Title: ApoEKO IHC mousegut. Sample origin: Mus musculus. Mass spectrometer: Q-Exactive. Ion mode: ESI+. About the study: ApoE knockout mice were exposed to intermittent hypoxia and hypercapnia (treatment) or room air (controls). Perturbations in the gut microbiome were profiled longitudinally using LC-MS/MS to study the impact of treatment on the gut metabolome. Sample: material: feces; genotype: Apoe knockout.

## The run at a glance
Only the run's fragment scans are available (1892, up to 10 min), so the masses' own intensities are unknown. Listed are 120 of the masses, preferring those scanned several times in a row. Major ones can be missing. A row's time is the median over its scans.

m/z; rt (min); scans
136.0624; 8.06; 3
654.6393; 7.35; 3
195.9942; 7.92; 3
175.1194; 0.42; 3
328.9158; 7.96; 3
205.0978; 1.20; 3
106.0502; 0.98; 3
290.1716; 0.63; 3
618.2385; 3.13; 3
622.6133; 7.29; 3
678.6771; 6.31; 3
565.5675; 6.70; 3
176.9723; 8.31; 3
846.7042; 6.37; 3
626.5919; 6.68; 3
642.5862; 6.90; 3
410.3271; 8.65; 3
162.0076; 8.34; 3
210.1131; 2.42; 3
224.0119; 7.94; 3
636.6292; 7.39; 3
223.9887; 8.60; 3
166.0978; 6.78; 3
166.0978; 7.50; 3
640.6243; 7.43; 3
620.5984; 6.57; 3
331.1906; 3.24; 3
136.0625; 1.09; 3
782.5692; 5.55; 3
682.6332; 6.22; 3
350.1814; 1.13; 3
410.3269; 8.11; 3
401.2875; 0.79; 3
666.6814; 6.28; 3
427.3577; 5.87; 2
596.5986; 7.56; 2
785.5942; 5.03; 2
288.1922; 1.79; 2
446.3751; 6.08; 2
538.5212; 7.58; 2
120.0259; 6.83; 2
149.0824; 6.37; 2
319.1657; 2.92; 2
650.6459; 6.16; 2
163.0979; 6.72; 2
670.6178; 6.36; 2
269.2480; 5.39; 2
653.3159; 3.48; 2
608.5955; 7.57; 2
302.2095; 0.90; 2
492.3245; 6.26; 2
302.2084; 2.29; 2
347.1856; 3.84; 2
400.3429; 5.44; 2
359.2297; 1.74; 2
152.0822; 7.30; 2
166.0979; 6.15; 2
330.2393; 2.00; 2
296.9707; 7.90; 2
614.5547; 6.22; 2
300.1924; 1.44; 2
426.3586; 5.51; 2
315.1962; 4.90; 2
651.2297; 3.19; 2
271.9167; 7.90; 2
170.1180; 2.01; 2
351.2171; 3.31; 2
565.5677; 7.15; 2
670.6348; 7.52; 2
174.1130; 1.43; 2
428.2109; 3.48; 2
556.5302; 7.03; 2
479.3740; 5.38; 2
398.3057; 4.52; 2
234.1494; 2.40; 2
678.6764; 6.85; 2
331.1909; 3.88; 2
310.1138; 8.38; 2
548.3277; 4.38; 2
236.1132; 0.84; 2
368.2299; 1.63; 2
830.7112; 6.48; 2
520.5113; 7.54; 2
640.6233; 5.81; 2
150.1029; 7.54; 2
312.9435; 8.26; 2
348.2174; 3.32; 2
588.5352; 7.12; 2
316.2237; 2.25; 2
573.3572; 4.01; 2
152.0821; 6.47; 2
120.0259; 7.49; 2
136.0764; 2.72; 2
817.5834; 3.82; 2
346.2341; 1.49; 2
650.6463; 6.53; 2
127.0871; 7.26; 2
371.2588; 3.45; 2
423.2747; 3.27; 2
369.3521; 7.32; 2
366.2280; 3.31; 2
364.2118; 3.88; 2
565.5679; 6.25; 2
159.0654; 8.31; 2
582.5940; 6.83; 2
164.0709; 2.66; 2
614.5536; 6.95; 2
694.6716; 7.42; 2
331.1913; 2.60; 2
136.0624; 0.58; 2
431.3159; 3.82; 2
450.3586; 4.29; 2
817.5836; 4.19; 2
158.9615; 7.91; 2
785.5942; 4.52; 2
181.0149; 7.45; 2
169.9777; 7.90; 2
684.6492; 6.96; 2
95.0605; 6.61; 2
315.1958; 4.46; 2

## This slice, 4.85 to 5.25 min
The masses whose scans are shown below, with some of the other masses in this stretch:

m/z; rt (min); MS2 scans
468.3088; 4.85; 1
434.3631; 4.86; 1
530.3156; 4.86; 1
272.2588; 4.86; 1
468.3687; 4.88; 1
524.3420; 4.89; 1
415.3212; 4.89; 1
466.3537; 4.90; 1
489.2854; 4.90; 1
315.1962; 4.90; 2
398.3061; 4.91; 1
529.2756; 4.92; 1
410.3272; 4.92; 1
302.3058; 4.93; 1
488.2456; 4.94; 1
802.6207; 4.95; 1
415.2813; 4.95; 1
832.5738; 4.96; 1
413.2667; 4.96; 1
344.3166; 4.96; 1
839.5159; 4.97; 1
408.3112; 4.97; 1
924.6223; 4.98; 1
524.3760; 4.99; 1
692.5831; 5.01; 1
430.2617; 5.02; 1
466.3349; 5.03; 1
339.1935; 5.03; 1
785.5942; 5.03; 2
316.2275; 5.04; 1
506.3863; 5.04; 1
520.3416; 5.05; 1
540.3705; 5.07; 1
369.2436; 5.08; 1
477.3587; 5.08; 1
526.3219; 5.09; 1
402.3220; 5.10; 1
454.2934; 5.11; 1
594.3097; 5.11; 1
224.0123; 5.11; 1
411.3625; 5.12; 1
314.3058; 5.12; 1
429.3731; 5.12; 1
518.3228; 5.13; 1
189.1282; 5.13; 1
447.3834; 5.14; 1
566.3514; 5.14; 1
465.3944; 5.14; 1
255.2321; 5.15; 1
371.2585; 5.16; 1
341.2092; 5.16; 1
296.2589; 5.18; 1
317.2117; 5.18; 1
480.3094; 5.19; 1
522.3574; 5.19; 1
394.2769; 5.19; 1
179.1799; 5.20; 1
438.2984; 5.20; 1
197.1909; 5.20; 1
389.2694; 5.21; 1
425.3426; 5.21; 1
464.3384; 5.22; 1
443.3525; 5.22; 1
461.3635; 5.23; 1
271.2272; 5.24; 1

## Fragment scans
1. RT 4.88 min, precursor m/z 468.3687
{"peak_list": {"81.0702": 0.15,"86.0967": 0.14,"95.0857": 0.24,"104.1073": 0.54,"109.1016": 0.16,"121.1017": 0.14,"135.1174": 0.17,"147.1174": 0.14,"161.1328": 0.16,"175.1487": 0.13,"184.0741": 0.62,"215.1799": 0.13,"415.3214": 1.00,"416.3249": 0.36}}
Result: Fragments with one fitting formula: 161.1328 C12H17+, 147.1174 C11H15+, 135.1174 C10H15+, 121.1017 C9H13+, 109.1016 C8H13+, 104.1073 C5H14NO+, 95.0857 C7H11+, 86.0967 C5H12N+, 81.0702 C6H9+. Commonly read as 104.1073 (choline), though other structures fit.

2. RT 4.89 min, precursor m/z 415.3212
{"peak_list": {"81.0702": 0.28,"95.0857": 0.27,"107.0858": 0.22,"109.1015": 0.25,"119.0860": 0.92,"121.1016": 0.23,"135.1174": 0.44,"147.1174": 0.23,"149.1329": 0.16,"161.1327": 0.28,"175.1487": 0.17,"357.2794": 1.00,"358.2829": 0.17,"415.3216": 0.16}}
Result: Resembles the [M+H-2H2O]+ spectrum of ChenoDeoxyCholic acid (CC(CCC(=O)O)C1CCC2C3C(O)CC4CC(O)CCC4(C)C3CCC12C, m/z 357.2788); the precursor differs by +C3H6O. (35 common, 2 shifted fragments) Ion formula C27H43O3+. The link is tentative.
Assigned peaks: 415.3216 C27H43O3+ precursor | 357.2794 C24H37O2+ | 175.1487 C13H19+ | 161.1327 C12H17+ | 149.1329 C11H17+ | 147.1174 C11H15+ | 135.1174 C10H15+ | 121.1016 C9H13+ | 119.0860 C9H11+ | 109.1015 C8H13+ | 107.0858 C8H11+ | 95.0857 C7H11+ | 81.0702 C6H9+

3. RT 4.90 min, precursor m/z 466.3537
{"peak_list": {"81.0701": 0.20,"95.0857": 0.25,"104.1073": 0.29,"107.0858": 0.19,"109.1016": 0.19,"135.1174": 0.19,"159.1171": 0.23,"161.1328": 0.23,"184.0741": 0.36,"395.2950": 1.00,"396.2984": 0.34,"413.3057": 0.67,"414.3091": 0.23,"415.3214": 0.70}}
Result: The ion is best explained as C27H48NO5+.
Assigned peaks: 413.3057 C27H41O3+ | 395.2950 C27H39O2+ | 161.1328 C12H17+ | 159.1171 C12H15+ | 135.1174 C10H15+ | 109.1016 C8H13+ | 107.0858 C8H11+ | 104.1073 C5H14NO+ | 95.0857 C7H11+ | 81.0701 C6H9+

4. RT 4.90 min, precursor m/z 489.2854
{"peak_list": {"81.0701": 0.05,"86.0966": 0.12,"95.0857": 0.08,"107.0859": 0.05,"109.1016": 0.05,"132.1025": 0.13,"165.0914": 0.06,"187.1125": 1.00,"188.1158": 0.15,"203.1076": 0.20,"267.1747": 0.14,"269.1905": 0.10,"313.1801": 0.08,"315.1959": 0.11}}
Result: Fragments with one fitting formula: 132.1025 C6H14NO2+, 95.0857 C7H11+, 86.0966 C5H12N+, 81.0701 C6H9+.

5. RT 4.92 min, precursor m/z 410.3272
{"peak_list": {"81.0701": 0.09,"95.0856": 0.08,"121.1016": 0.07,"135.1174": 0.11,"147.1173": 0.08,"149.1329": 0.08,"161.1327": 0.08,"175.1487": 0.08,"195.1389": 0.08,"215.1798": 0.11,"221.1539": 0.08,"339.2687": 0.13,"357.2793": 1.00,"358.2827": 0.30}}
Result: Deoxycholic acid, C24H40O4, [M+NH4]+, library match (level 2). SMILES CC(CCC(=O)O)C1CCC2C3CCC4CC(O)CCC4(C)C3CC(O)C12C Alternative with the same formula: ChenoDeoxyCholic acid (CC(CCC(=O)O)C1CCC2C3C(O)CC4CC(O)CCC4(C)C3CCC12C).
Assigned peaks: 357.2793 C24H37O2+ | 339.2687 C24H35O+ | 221.1539 C14H21O2+ | 215.1798 C16H23+ | 195.1389 C12H19O2+ | 175.1487 C13H19+ | 161.1327 C12H17+ | 149.1329 C11H17+ | 147.1173 C11H15+ | 135.1174 C10H15+ | 121.1016 C9H13+ | 95.0856 C7H11+ | 81.0701 C6H9+

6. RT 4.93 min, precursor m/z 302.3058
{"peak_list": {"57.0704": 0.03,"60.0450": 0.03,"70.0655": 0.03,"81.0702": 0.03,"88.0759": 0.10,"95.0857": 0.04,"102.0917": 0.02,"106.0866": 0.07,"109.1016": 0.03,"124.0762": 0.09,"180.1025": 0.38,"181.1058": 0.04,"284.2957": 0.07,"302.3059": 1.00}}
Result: Ion formula C18H40NO2+; adduct and structure open.

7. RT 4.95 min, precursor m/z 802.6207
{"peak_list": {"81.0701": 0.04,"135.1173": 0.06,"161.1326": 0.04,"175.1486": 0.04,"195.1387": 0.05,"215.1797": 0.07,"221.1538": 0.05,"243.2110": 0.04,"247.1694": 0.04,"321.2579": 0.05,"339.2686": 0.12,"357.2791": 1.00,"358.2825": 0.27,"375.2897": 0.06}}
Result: Comes out with scan 5, and together they fit one molecule, C24H40O4, as [M+NH4]+ there and [2M+NH4]+ here. That would make the ion C48H84NO8+.
Assigned peaks: 375.2897 C24H39O3+ | 357.2791 C24H37O2+ | 339.2686 C24H35O+ | 321.2579 C24H33+ | 243.2110 C18H27+ | 221.1538 C14H21O2+ | 215.1797 C16H23+ | 195.1387 C12H19O2+ | 175.1486 C13H19+ | 135.1173 C10H15+

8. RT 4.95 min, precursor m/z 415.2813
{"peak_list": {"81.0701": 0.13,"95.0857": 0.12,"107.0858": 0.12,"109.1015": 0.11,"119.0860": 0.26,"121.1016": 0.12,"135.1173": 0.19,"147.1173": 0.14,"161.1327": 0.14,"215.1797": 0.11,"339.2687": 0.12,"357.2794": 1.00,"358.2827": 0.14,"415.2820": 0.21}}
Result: Appears at about the same time as scan 5, and the two masses fit one molecule, C24H40O4, as [M+NH4]+ there and [M+Na]+ here. Without that clue: [M+Na]+ of C24H40O4; probably ChenoDeoxyCholic acid, CC(CCC(=O)O)C1CCC2C3C(O)CC4CC(O)CCC4(C)C3CCC12C or a near isomer. Estimated probability 0.85.
Assigned peaks: 415.2820 C24H40NaO4+ precursor | 357.2794 C24H37O2+ | 339.2687 C24H35O+ | 215.1797 C16H23+ | 161.1327 C12H17+ | 147.1173 C11H15+ | 135.1173 C10H15+ | 121.1016 C9H13+ | 119.0860 C9H11+ | 109.1015 C8H13+ | 107.0858 C8H11+ | 95.0857 C7H11+ | 81.0701 C6H9+

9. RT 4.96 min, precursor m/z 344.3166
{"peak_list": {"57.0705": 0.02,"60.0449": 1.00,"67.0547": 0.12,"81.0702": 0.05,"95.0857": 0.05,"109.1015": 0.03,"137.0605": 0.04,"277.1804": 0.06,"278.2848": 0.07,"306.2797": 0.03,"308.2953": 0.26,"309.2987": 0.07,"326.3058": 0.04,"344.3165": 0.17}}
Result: Likely formula C20H41NO3 ([M+H]+, ion C20H42NO3+). Estimated probability 0.95.
Assigned peaks: 344.3165 C20H42NO3+ precursor | 308.2953 C20H38NO+ | 278.2848 C19H36N+ | 95.0857 C7H11+ | 81.0702 C6H9+ | 67.0547 C5H7+ | 60.0449 C2H6NO+

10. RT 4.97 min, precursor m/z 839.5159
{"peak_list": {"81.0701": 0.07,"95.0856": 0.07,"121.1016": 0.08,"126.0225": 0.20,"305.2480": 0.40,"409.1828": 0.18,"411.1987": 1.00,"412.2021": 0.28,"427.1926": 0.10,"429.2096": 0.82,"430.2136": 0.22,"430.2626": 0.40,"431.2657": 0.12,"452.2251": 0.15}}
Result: Fragments with one fitting formula: 121.1016 C9H13+, 95.0856 C7H11+, 81.0701 C6H9+.

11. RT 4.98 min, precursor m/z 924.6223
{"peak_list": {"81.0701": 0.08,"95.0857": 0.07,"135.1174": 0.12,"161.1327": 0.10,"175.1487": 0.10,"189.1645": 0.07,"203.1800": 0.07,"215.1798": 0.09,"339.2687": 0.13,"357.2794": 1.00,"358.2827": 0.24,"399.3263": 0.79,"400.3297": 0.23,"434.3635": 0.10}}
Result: Fragments with one fitting formula: 161.1327 C12H17+, 135.1174 C10H15+, 95.0857 C7H11+, 81.0701 C6H9+.

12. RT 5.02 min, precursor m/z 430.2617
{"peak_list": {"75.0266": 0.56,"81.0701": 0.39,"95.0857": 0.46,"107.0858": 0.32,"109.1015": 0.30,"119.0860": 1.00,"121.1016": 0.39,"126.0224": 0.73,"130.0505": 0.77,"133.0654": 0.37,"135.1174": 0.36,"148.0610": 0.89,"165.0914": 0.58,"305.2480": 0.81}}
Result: Tentative composition C22H40NO5S+. Estimated probability 0.69.
Assigned peaks: 305.2480 C20H33O2+ | 165.0914 C10H13O2+ | 148.0610 C5H10NO4+ | 135.1174 C10H15+ | 133.0654 C9H9O+ | 130.0505 C5H8NO3+ | 126.0224 C2H8NO3S+ | 121.1016 C9H13+ | 119.0860 C9H11+ | 109.1015 C8H13+ | 107.0858 C8H11+ | 95.0857 C7H11+ | 81.0701 C6H9+ | 75.0266 C3H7S+

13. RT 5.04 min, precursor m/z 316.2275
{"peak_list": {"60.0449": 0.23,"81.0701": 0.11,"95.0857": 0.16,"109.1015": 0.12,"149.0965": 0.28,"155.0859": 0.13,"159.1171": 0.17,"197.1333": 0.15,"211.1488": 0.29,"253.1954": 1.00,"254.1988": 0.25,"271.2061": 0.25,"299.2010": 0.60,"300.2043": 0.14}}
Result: Ion formula C20H30NO2+; adduct and structure open. Estimated probability 0.99.
Assigned peaks: 299.2010 C20H27O2+ | 271.2061 C19H27O+ | 253.1954 C19H25+ | 211.1488 C16H19+ | 197.1333 C15H17+ | 159.1171 C12H15+ | 155.0859 C12H11+ | 149.0965 C10H13O+ | 109.1015 C8H13+ | 95.0857 C7H11+ | 81.0701 C6H9+

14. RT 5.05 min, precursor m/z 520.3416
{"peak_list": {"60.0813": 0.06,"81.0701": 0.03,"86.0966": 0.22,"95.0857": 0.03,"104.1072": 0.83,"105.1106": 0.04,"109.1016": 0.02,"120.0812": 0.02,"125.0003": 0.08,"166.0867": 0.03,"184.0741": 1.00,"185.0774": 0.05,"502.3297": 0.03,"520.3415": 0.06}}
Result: lysophosphatidylcholine; LPC 18:2; C26H50NO7P; [M+H]+. Double-bond position and branching are not determined.
Assigned peaks: 520.3415 C26H51NO7P+ precursor | 184.0741 C5H15NO4P+ | 125.0003 C2H6O4P+ | 104.1072 C5H14NO+ | 86.0966 C5H12N+ | 60.0813 C3H10N+

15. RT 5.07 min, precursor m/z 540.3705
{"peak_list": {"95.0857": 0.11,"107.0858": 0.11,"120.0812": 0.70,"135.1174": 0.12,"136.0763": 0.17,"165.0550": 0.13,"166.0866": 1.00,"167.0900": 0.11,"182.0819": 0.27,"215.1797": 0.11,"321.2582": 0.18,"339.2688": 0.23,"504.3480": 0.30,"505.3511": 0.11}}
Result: Likely Phe-DCA, CC(CCC(=O)NC(Cc1ccccc1)C(=O)O)C1CCC2C3CCC4CC(O)CCC4(C)C3CC(O)C12C (C33H49NO5, [M+H]+). Estimated probability 0.70. Likely class: Steroids and steroid derivatives.
Possible structures for C33H49NO5 [M+H]+ (probability): Phe-DCA, CC(CCC(=O)NC(Cc1ccccc1)C(=O)O)C1CCC2C3CCC4CC(O)CCC4(C)C3CC(O)C12C: 70% | Phenylalanine conjugated chenodeoxycholic acid, CC(CCC(=O)NC(Cc1ccccc1)C(=O)O)C1CCC2C3C(O)CC4CC(O)CCC4(C)C3CCC12C: 4% | not listed: 26%
Assigned peaks: 504.3480 C33H46NO3+ | 339.2688 C24H35O+ | 321.2582 C24H33+ | 215.1797 C16H23+ | 182.0819 C9H12NO3+ | 166.0866 C9H12NO2+ (piece *NC(Cc1ccccc1)C(=O)O) | 165.0550 C9H9O3+ | 136.0763 C8H10NO+ | 135.1174 C10H15+ | 120.0812 C8H10N+ phenylalanine immonium | 107.0858 C8H11+ | 95.0857 C7H11+

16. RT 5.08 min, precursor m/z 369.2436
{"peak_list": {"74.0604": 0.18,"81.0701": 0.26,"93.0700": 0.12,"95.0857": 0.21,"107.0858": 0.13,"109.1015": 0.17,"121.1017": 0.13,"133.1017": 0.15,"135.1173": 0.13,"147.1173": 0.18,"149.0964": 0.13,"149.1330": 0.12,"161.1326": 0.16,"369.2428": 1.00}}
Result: Tentative composition C24H33O3+. Estimated probability 0.78.
Assigned peaks: 369.2428 C24H33O3+ precursor | 161.1326 C12H17+ | 149.1330 C11H17+ | 149.0964 C10H13O+ | 147.1173 C11H15+ | 135.1173 C10H15+ | 133.1017 C10H13+ | 121.1017 C9H13+ | 109.1015 C8H13+ | 107.0858 C8H11+ | 95.0857 C7H11+ | 93.0700 C7H9+ | 81.0701 C6H9+

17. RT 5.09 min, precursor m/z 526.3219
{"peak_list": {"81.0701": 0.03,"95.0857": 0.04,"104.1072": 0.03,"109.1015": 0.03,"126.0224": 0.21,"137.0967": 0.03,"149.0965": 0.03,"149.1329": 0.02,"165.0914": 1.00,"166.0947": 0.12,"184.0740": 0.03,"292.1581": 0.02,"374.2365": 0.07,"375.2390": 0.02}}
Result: Likely formula C28H47NO6S ([M+H]+, ion C28H48NO6S+). Estimated probability 0.87. Likely class: Prenol lipids.
Possible structures for C28H47NO6S [M+H]+ (probability): Cc1c(C)c2c(c(C)c1O)CCC(C)(CCCC(C)CCCC(C)CCC(=O)NCCS(=O)(=O)O)O2 (in silico): 15% | not listed: 85%
Assigned peaks: 374.2365 C19H36NO4S+ | 165.0914 C10H13O2+ | 126.0224 C2H8NO3S+

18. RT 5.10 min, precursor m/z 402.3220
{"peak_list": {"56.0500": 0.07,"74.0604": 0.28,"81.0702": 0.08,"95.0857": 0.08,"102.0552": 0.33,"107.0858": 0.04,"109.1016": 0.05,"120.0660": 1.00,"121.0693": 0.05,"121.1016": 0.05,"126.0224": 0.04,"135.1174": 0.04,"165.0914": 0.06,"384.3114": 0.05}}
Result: Likely formula C22H43NO5 ([M+H]+, ion C22H44NO5+). Estimated probability 0.94. Likely class: Carboxylic acids and derivatives.
Possible structures for C22H43NO5 [M+H]+ (probability): CCCCCCC(O)CCCCCCCCCCC(=O)NC(C(=O)O)C(C)O (in silico): 17% | CCCCCCC(O)CCCCCCCCCCC(=O)NC(CCO)C(=O)O (in silico): 3% | not listed: 80%
Assigned peaks: 384.3114 C22H42NO4+ | 165.0914 C10H13O2+ | 135.1174 C10H15+ | 121.1016 C9H13+ | 120.0660 C4H10NO3+ | 109.1016 C8H13+ | 107.0858 C8H11+ | 102.0552 C4H8NO2+ | 95.0857 C7H11+ | 81.0702 C6H9+ | 74.0604 C3H8NO+ | 56.0500 C3H6N+

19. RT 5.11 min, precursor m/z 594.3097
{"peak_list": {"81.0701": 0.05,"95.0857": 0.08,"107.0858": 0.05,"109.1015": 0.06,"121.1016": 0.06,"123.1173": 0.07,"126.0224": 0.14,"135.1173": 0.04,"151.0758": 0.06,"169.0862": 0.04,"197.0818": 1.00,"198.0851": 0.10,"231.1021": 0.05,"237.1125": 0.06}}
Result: Tentative composition C31H48NO8S+. Estimated probability 0.78.
Assigned peaks: 237.1125 C13H17O4+ | 231.1021 C14H15O3+ | 197.0818 C10H13O4+ | 169.0862 C9H13O3+ | 151.0758 C9H11O2+ | 135.1173 C10H15+ | 126.0224 C2H8NO3S+ | 123.1173 C9H15+ | 121.1016 C9H13+ | 109.1015 C8H13+ | 107.0858 C8H11+ | 95.0857 C7H11+ | 81.0701 C6H9+

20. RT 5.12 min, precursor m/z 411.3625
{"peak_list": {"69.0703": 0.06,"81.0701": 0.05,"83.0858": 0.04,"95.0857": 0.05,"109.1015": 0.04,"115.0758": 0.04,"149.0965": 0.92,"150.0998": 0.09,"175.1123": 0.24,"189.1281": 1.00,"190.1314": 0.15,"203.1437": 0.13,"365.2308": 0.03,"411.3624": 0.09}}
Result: Tentatively CC(C)=CCCC(C)CCCC(C)=CCCC1(C)CCc2cc(C)c(C)c(C)c2O1 or a related isomer (C29H46O, [M+H]+). Estimated probability 0.51. Likely class: Prenol lipids.
Possible structures (probability): CC(C)=CCCC(C)CCCC(C)=CCCC1(C)CCc2cc(C)c(C)c(C)c2O1 as [M+H]+: 9% | CC(C)=CCCC(C)CCCC(C)CCCC1(C)CCc2c(C)c(O)c(C)c(C)c2O1 as [M+H-H2O]+: 6% | CC(C)=CCCC(C)CCCC(C)=CCCC1(C)CCc2c(C)cc(C)c(C)c2O1 as [M+H]+ (in silico): 3% | not listed: 82%
Assigned peaks: 411.3624 C29H47O+ precursor | 203.1437 C14H19O+ | 189.1281 C13H17O+ | 175.1123 C12H15O+ | 149.0965 C10H13O+ | 95.0857 C7H11+ | 83.0858 C6H11+ | 81.0701 C6H9+ | 69.0703 C5H9+

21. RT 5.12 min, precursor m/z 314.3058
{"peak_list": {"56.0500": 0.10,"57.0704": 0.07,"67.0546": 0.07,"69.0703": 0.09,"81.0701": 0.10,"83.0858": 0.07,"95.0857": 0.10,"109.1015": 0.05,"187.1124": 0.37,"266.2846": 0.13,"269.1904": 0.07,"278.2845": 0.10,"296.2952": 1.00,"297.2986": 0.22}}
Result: Likely formula C19H39NO2 ([M+H]+, ion C19H40NO2+). Estimated probability 0.98.
Assigned peaks: 296.2952 C19H38NO+ | 278.2845 C19H36N+ | 266.2846 C18H36N+ | 109.1015 C8H13+ | 95.0857 C7H11+ | 83.0858 C6H11+ | 81.0701 C6H9+ | 69.0703 C5H9+ | 67.0546 C5H7+ | 57.0704 C4H9+ | 56.0500 C3H6N+

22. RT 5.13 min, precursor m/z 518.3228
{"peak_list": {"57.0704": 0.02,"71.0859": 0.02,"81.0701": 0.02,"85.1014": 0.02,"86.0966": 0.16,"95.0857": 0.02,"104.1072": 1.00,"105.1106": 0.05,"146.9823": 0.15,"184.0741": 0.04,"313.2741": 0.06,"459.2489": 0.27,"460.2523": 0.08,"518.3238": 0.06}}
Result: [M+Na]+ of LPC 16:0, C24H50NO7P; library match, given at the level the spectrum supports. The spectrum gives chain length, not branching or attachment site.
Assigned peaks: 518.3238 C24H50NNaO7P+ precursor | 459.2489 C21H41NaO7P+ | 313.2741 C19H37O3+ | 146.9823 C2H5NaO4P+ | 104.1072 C5H14NO+ | 95.0857 C7H11+ | 86.0966 C5H12N+ | 71.0859 C5H11+ | 57.0704 C4H9+

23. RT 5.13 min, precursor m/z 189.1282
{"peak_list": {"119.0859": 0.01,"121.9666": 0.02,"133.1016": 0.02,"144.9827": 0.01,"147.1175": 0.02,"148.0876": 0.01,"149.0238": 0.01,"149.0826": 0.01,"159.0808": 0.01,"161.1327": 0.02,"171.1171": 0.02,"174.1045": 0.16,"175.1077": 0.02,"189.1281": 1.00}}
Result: Ion formula C13H17O+; adduct and structure open. Estimated probability 0.99.
Assigned peaks: 189.1281 C13H17O+ precursor | 174.1045 C12H14O+• | 171.1171 C13H15+ | 161.1327 C12H17+ | 159.0808 C11H11O+ | 147.1175 C11H15+ | 133.1016 C10H13+ | 119.0859 C9H11+

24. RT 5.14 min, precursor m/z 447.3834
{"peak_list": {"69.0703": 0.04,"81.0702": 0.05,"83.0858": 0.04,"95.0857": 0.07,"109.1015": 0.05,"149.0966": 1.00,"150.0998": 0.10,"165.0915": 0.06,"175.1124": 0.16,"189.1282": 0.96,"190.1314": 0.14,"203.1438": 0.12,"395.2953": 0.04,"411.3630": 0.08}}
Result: Likely formula C29H50O3 ([M+H]+, ion C29H51O3+). Estimated probability 0.83. Likely class: Prenol lipids.
Assigned peaks: 411.3630 C29H47O+ | 203.1438 C14H19O+ | 189.1282 C13H17O+ | 175.1124 C12H15O+ | 165.0915 C10H13O2+ | 149.0966 C10H13O+ | 109.1015 C8H13+ | 95.0857 C7H11+ | 81.0702 C6H9+ | 69.0703 C5H9+

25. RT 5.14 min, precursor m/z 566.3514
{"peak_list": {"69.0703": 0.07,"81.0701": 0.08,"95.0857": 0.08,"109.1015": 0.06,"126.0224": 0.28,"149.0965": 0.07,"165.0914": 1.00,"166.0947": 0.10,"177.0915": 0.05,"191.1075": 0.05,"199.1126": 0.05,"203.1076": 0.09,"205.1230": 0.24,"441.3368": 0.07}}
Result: Fragments with one fitting formula: 149.0965 C10H13O+, 109.1015 C8H13+, 95.0857 C7H11+, 81.0701 C6H9+, 69.0703 C5H9+. Ranked ion formulas (unconfirmed): C31H52NO6S+, score 0.48.

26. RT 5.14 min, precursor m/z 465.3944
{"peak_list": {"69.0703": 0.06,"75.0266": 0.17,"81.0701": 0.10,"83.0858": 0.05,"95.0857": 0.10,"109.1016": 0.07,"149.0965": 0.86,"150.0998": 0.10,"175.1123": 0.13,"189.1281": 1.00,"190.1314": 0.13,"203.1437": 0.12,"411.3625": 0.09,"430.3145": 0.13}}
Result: Likely formula C29H52O4 ([M+H]+, ion C29H53O4+). Estimated probability 0.74.
Assigned peaks: 411.3625 C29H47O+ | 203.1437 C14H19O+ | 189.1281 C13H17O+ | 175.1123 C12H15O+ | 149.0965 C10H13O+ | 109.1016 C8H13+ | 95.0857 C7H11+ | 83.0858 C6H11+ | 81.0701 C6H9+ | 69.0703 C5H9+

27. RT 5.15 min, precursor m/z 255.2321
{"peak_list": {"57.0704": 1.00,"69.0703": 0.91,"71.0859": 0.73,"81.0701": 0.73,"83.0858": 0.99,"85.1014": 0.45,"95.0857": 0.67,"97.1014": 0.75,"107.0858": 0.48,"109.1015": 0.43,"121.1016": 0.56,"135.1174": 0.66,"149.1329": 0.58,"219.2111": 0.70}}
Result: Ion formula C16H31O2+; adduct and structure open. Estimated probability 1.00. Likely class: Fatty Acyls. Possibly formed in the source.
Assigned peaks: 219.2111 C16H27+ | 135.1174 C10H15+ | 121.1016 C9H13+ | 109.1015 C8H13+ | 107.0858 C8H11+ | 97.1014 C7H13+ | 95.0857 C7H11+ | 85.1014 C6H13+ | 83.0858 C6H11+ | 81.0701 C6H9+ | 71.0859 C5H11+ | 69.0703 C5H9+ | 57.0704 C4H9+

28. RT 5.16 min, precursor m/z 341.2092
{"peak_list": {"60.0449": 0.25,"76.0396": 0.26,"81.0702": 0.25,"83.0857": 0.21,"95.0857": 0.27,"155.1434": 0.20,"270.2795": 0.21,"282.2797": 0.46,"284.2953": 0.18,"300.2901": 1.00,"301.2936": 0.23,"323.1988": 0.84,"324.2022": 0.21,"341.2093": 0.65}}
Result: Tentative composition C20H30NaO3+. The call may need more than this one scan.

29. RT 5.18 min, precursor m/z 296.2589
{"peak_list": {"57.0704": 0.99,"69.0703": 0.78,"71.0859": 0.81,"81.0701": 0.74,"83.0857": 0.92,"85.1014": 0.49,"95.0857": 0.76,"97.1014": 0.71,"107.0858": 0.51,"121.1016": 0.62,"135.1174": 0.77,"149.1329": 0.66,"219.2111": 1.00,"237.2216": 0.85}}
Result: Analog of FA 18:1 amide; mass difference +13.9793, +O -H2. (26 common, 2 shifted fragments) Ion C18H34NO2+, neutral C18H33NO2. Treat the relationship as a lead only.
Assigned peaks: 149.1329 C11H17+ | 135.1174 C10H15+ | 121.1016 C9H13+ | 107.0858 C8H11+ | 97.1014 C7H13+ | 95.0857 C7H11+ | 85.1014 C6H13+ | 83.0857 C6H11+ | 81.0701 C6H9+ | 71.0859 C5H11+ | 69.0703 C5H9+ | 57.0704 C4H9+

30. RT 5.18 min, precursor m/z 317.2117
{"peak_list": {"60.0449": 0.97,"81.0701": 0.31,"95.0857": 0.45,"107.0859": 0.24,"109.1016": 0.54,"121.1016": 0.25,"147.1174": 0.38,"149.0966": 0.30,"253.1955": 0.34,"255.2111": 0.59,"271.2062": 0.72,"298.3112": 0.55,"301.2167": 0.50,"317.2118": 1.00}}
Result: Likely formula C20H28O3 ([M+H]+, ion C20H29O3+). Estimated probability 0.82.
Possible structures (probability): 12-hydroxy-kaura-9(11),16-dien-18-oic acid, C=C1CC23CCC4C(C)(C(=O)O)CCCC4(C)C2=CC(O)C1C3 as [M+H]+: 8% | C=CC1(C)CC2CCC3C(C)(C(=O)O)CCCC3(C)C2=CC1=O as [M+H]+: 7% | CC(C)c1ccc2c(c1)C(O)CC1C(C)(C(=O)O)CCCC21C as [M+H]+: 5% | CC(C)C1(O)C=C2C(=O)CC3C(C)(C(=O)O)CCCC3(C)C2CC1 as [M+H-H2O]+: 3% | not listed: 77%
Assigned peaks: 317.2118 C20H29O3+ precursor | 271.2062 C19H27O+ | 255.2111 C19H27+ | 253.1955 C19H25+ | 149.0966 C10H13O+ | 147.1174 C11H15+ | 121.1016 C9H13+ | 109.1016 C8H13+ | 107.0859 C8H11+ | 95.0857 C7H11+ | 81.0701 C6H9+

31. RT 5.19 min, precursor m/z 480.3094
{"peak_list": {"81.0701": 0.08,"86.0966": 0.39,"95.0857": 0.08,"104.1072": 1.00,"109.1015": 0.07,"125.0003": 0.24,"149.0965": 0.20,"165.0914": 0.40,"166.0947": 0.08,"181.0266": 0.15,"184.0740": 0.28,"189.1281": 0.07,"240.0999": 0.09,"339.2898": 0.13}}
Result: Ion formula C23H47NO7P+; adduct and structure open. Estimated probability 1.00. Likely class: Glycerophospholipids.
Assigned peaks: 339.2898 C21H39O3+ | 240.0999 C8H19NO5P+ | 189.1281 C13H17O+ | 184.0740 C5H15NO4P+ | 181.0266 C5H10O5P+ | 165.0914 C10H13O2+ | 149.0965 C10H13O+ | 125.0003 C2H6O4P+ | 109.1015 C8H13+ | 104.1072 C5H14NO+ | 95.0857 C7H11+ | 86.0966 C5H12N+ | 81.0701 C6H9+

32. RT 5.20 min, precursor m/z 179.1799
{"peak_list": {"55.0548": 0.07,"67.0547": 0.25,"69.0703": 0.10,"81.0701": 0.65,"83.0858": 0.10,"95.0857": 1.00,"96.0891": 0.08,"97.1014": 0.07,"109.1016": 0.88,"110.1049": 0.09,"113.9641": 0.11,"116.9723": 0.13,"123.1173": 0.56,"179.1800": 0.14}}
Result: Ion formula C13H23+; adduct and structure open. Estimated probability 0.99.
Assigned peaks: 179.1800 C13H23+ precursor | 123.1173 C9H15+ | 109.1016 C8H13+ | 97.1014 C7H13+ | 95.0857 C7H11+ | 83.0858 C6H11+ | 81.0701 C6H9+ | 69.0703 C5H9+ | 67.0547 C5H7+ | 55.0548 C4H7+

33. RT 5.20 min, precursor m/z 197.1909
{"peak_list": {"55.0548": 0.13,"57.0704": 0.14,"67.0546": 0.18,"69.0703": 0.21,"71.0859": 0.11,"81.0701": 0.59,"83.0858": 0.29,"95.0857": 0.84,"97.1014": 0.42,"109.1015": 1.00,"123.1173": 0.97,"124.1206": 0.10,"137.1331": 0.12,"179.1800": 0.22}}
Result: Ion formula C13H25O+; adduct and structure open. Estimated probability 0.92.
Assigned peaks: 179.1800 C13H23+ | 137.1331 C10H17+ | 123.1173 C9H15+ | 109.1015 C8H13+ | 97.1014 C7H13+ | 95.0857 C7H11+ | 83.0858 C6H11+ | 81.0701 C6H9+ | 71.0859 C5H11+ | 69.0703 C5H9+ | 67.0546 C5H7+ | 57.0704 C4H9+ | 55.0548 C4H7+

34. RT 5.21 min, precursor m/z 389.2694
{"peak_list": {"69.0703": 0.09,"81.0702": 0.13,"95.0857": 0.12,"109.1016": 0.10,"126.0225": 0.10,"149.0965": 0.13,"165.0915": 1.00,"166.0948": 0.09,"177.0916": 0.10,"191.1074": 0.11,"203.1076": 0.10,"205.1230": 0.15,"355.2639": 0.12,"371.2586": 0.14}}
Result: Ion formula C24H37O4+; adduct and structure open. Estimated probability 1.00. Likely class: Prenol lipids.
Assigned peaks: 371.2586 C24H35O3+ | 205.1230 C13H17O2+ | 203.1076 C13H15O2+ | 191.1074 C12H15O2+ | 177.0916 C11H13O2+ | 165.0915 C10H13O2+ | 149.0965 C10H13O+ | 109.1016 C8H13+ | 95.0857 C7H11+ | 81.0702 C6H9+ | 69.0703 C5H9+

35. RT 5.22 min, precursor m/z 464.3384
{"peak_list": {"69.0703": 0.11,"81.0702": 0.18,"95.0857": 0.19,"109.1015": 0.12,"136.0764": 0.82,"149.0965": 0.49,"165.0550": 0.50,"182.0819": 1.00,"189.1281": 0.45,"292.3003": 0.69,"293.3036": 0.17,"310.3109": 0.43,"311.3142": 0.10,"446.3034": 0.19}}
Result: Likely formula C27H45NO5 ([M+H]+, ion C27H46NO5+). Estimated probability 0.94. Likely class: Carboxylic acids and derivatives.
Possible structures for C27H45NO5 [M+H]+ (probability): CCCCCCC(O)CCCCCCCCCCC(=O)NC(Cc1ccc(O)cc1)C(=O)O (in silico): 7% | CCCCCCCCCCCCCCCC(O)CC(=O)NC(Cc1ccc(O)cc1)C(=O)O (in silico): 5% | CCCCCCCC(O)CCCCCCCCCC(=O)NC(Cc1ccc(O)cc1)C(=O)O (in silico): 4% | not listed: 84%
Assigned peaks: 446.3034 C27H42O5+• | 310.3109 C20H40NO+ | 292.3003 C20H38N+ | 189.1281 C13H17O+ | 182.0819 C9H12NO3+ | 165.0550 C9H9O3+ | 149.0965 C10H13O+ | 136.0764 C8H10NO+ | 109.1015 C8H13+ | 95.0857 C7H11+ | 81.0702 C6H9+ | 69.0703 C5H9+

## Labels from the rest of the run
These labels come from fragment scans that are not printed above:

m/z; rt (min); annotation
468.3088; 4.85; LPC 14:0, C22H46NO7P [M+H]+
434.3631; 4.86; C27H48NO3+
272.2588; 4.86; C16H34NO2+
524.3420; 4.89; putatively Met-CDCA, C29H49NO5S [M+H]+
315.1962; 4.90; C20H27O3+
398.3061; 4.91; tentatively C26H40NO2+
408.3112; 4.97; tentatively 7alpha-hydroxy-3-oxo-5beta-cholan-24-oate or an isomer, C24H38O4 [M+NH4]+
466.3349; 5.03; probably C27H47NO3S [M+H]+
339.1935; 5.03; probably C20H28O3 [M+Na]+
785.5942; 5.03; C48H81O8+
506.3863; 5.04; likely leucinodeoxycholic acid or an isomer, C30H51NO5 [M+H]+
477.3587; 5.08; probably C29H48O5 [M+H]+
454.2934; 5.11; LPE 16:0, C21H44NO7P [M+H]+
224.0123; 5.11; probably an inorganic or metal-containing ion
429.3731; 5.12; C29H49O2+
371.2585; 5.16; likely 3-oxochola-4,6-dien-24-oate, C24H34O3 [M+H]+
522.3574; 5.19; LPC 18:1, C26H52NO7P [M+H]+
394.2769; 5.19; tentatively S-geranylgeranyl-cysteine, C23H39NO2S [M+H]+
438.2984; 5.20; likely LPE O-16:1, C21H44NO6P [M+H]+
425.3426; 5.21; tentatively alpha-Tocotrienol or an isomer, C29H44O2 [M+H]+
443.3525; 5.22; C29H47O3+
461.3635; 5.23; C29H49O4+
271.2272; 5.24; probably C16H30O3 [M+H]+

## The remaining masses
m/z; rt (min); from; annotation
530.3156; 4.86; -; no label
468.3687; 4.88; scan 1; no label
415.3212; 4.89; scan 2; C27H43O3+
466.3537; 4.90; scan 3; C27H48NO5+
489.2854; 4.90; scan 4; no label
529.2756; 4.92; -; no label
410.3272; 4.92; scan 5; putatively Deoxycholic acid or an isomer, C24H40O4 [M+NH4]+
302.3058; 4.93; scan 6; probably C18H40NO2+
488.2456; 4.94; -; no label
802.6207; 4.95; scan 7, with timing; probably [2M+NH4]+ of the molecule that gives 410.3272 (putatively Deoxycholic acid or an isomer)
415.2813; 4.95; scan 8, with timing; likely ChenoDeoxyCholic acid or an isomer, C24H40O4 [M+Na]+, though it may just be [M+Na]+ of the molecule that gives 410.3272 (putatively Deoxycholic acid or an isomer)
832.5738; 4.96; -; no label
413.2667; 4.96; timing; probably [M+Na]+ of the molecule that gives 408.3112 (tentatively 7alpha-hydroxy-3-oxo-5beta-cholan-24-oate or an isomer)
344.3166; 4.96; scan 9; probably C20H41NO3 [M+H]+
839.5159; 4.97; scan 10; no label
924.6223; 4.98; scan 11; no label
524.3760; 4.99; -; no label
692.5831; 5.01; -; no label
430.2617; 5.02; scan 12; tentatively C22H40NO5S+
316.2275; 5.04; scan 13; C20H30NO2+
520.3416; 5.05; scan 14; LPC 18:2, C26H50NO7P [M+H]+
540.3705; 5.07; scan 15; likely Phe-DCA, C33H49NO5 [M+H]+
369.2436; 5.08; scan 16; tentatively C24H33O3+
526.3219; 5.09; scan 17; probably C28H47NO6S [M+H]+
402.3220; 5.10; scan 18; probably C22H43NO5 [M+H]+
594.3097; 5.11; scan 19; tentatively C31H48NO8S+
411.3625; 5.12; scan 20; tentatively CC(C)=CCCC(C)CCCC(C)=CCCC1(C)CCc2cc(C)c(C)c(C)c2O1 or an isomer, C29H46O [M+H]+
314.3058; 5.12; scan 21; probably C19H39NO2 [M+H]+
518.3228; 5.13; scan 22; putatively LPC 16:0, C24H50NO7P [M+Na]+
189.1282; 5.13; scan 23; C13H17O+
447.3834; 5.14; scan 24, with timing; probably [M+H-H2O]+ of the molecule that gives 465.3944 (C29H52O4)
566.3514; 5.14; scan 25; no label
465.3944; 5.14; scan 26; probably C29H52O4 [M+H]+
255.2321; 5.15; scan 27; C16H31O2+
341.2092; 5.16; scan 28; tentatively C20H30NaO3+
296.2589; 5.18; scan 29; C18H34NO2+
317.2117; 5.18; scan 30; probably C20H28O3 [M+H]+
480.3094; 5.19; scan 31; C23H47NO7P+
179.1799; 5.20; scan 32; C13H23+
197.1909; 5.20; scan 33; C13H25O+
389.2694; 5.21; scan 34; C24H37O4+
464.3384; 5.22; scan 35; probably C27H45NO5 [M+H]+

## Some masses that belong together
- At 4.92 min, 2 masses probably come from one molecule, putatively Deoxycholic acid or an isomer (C24H40O4): 410.3272 [M+NH4]+ and 802.6207 [2M+NH4]+.
- At 4.97 min, 2 masses probably come from one molecule, tentatively 7alpha-hydroxy-3-oxo-5beta-cholan-24-oate or an isomer (C24H38O4): 408.3112 [M+NH4]+ and 413.2667 [M+Na]+.
- At 5.14 min, 2 masses probably come from one molecule, C29H52O4: 465.3944 [M+H]+ and 447.3834 [M+H-H2O]+.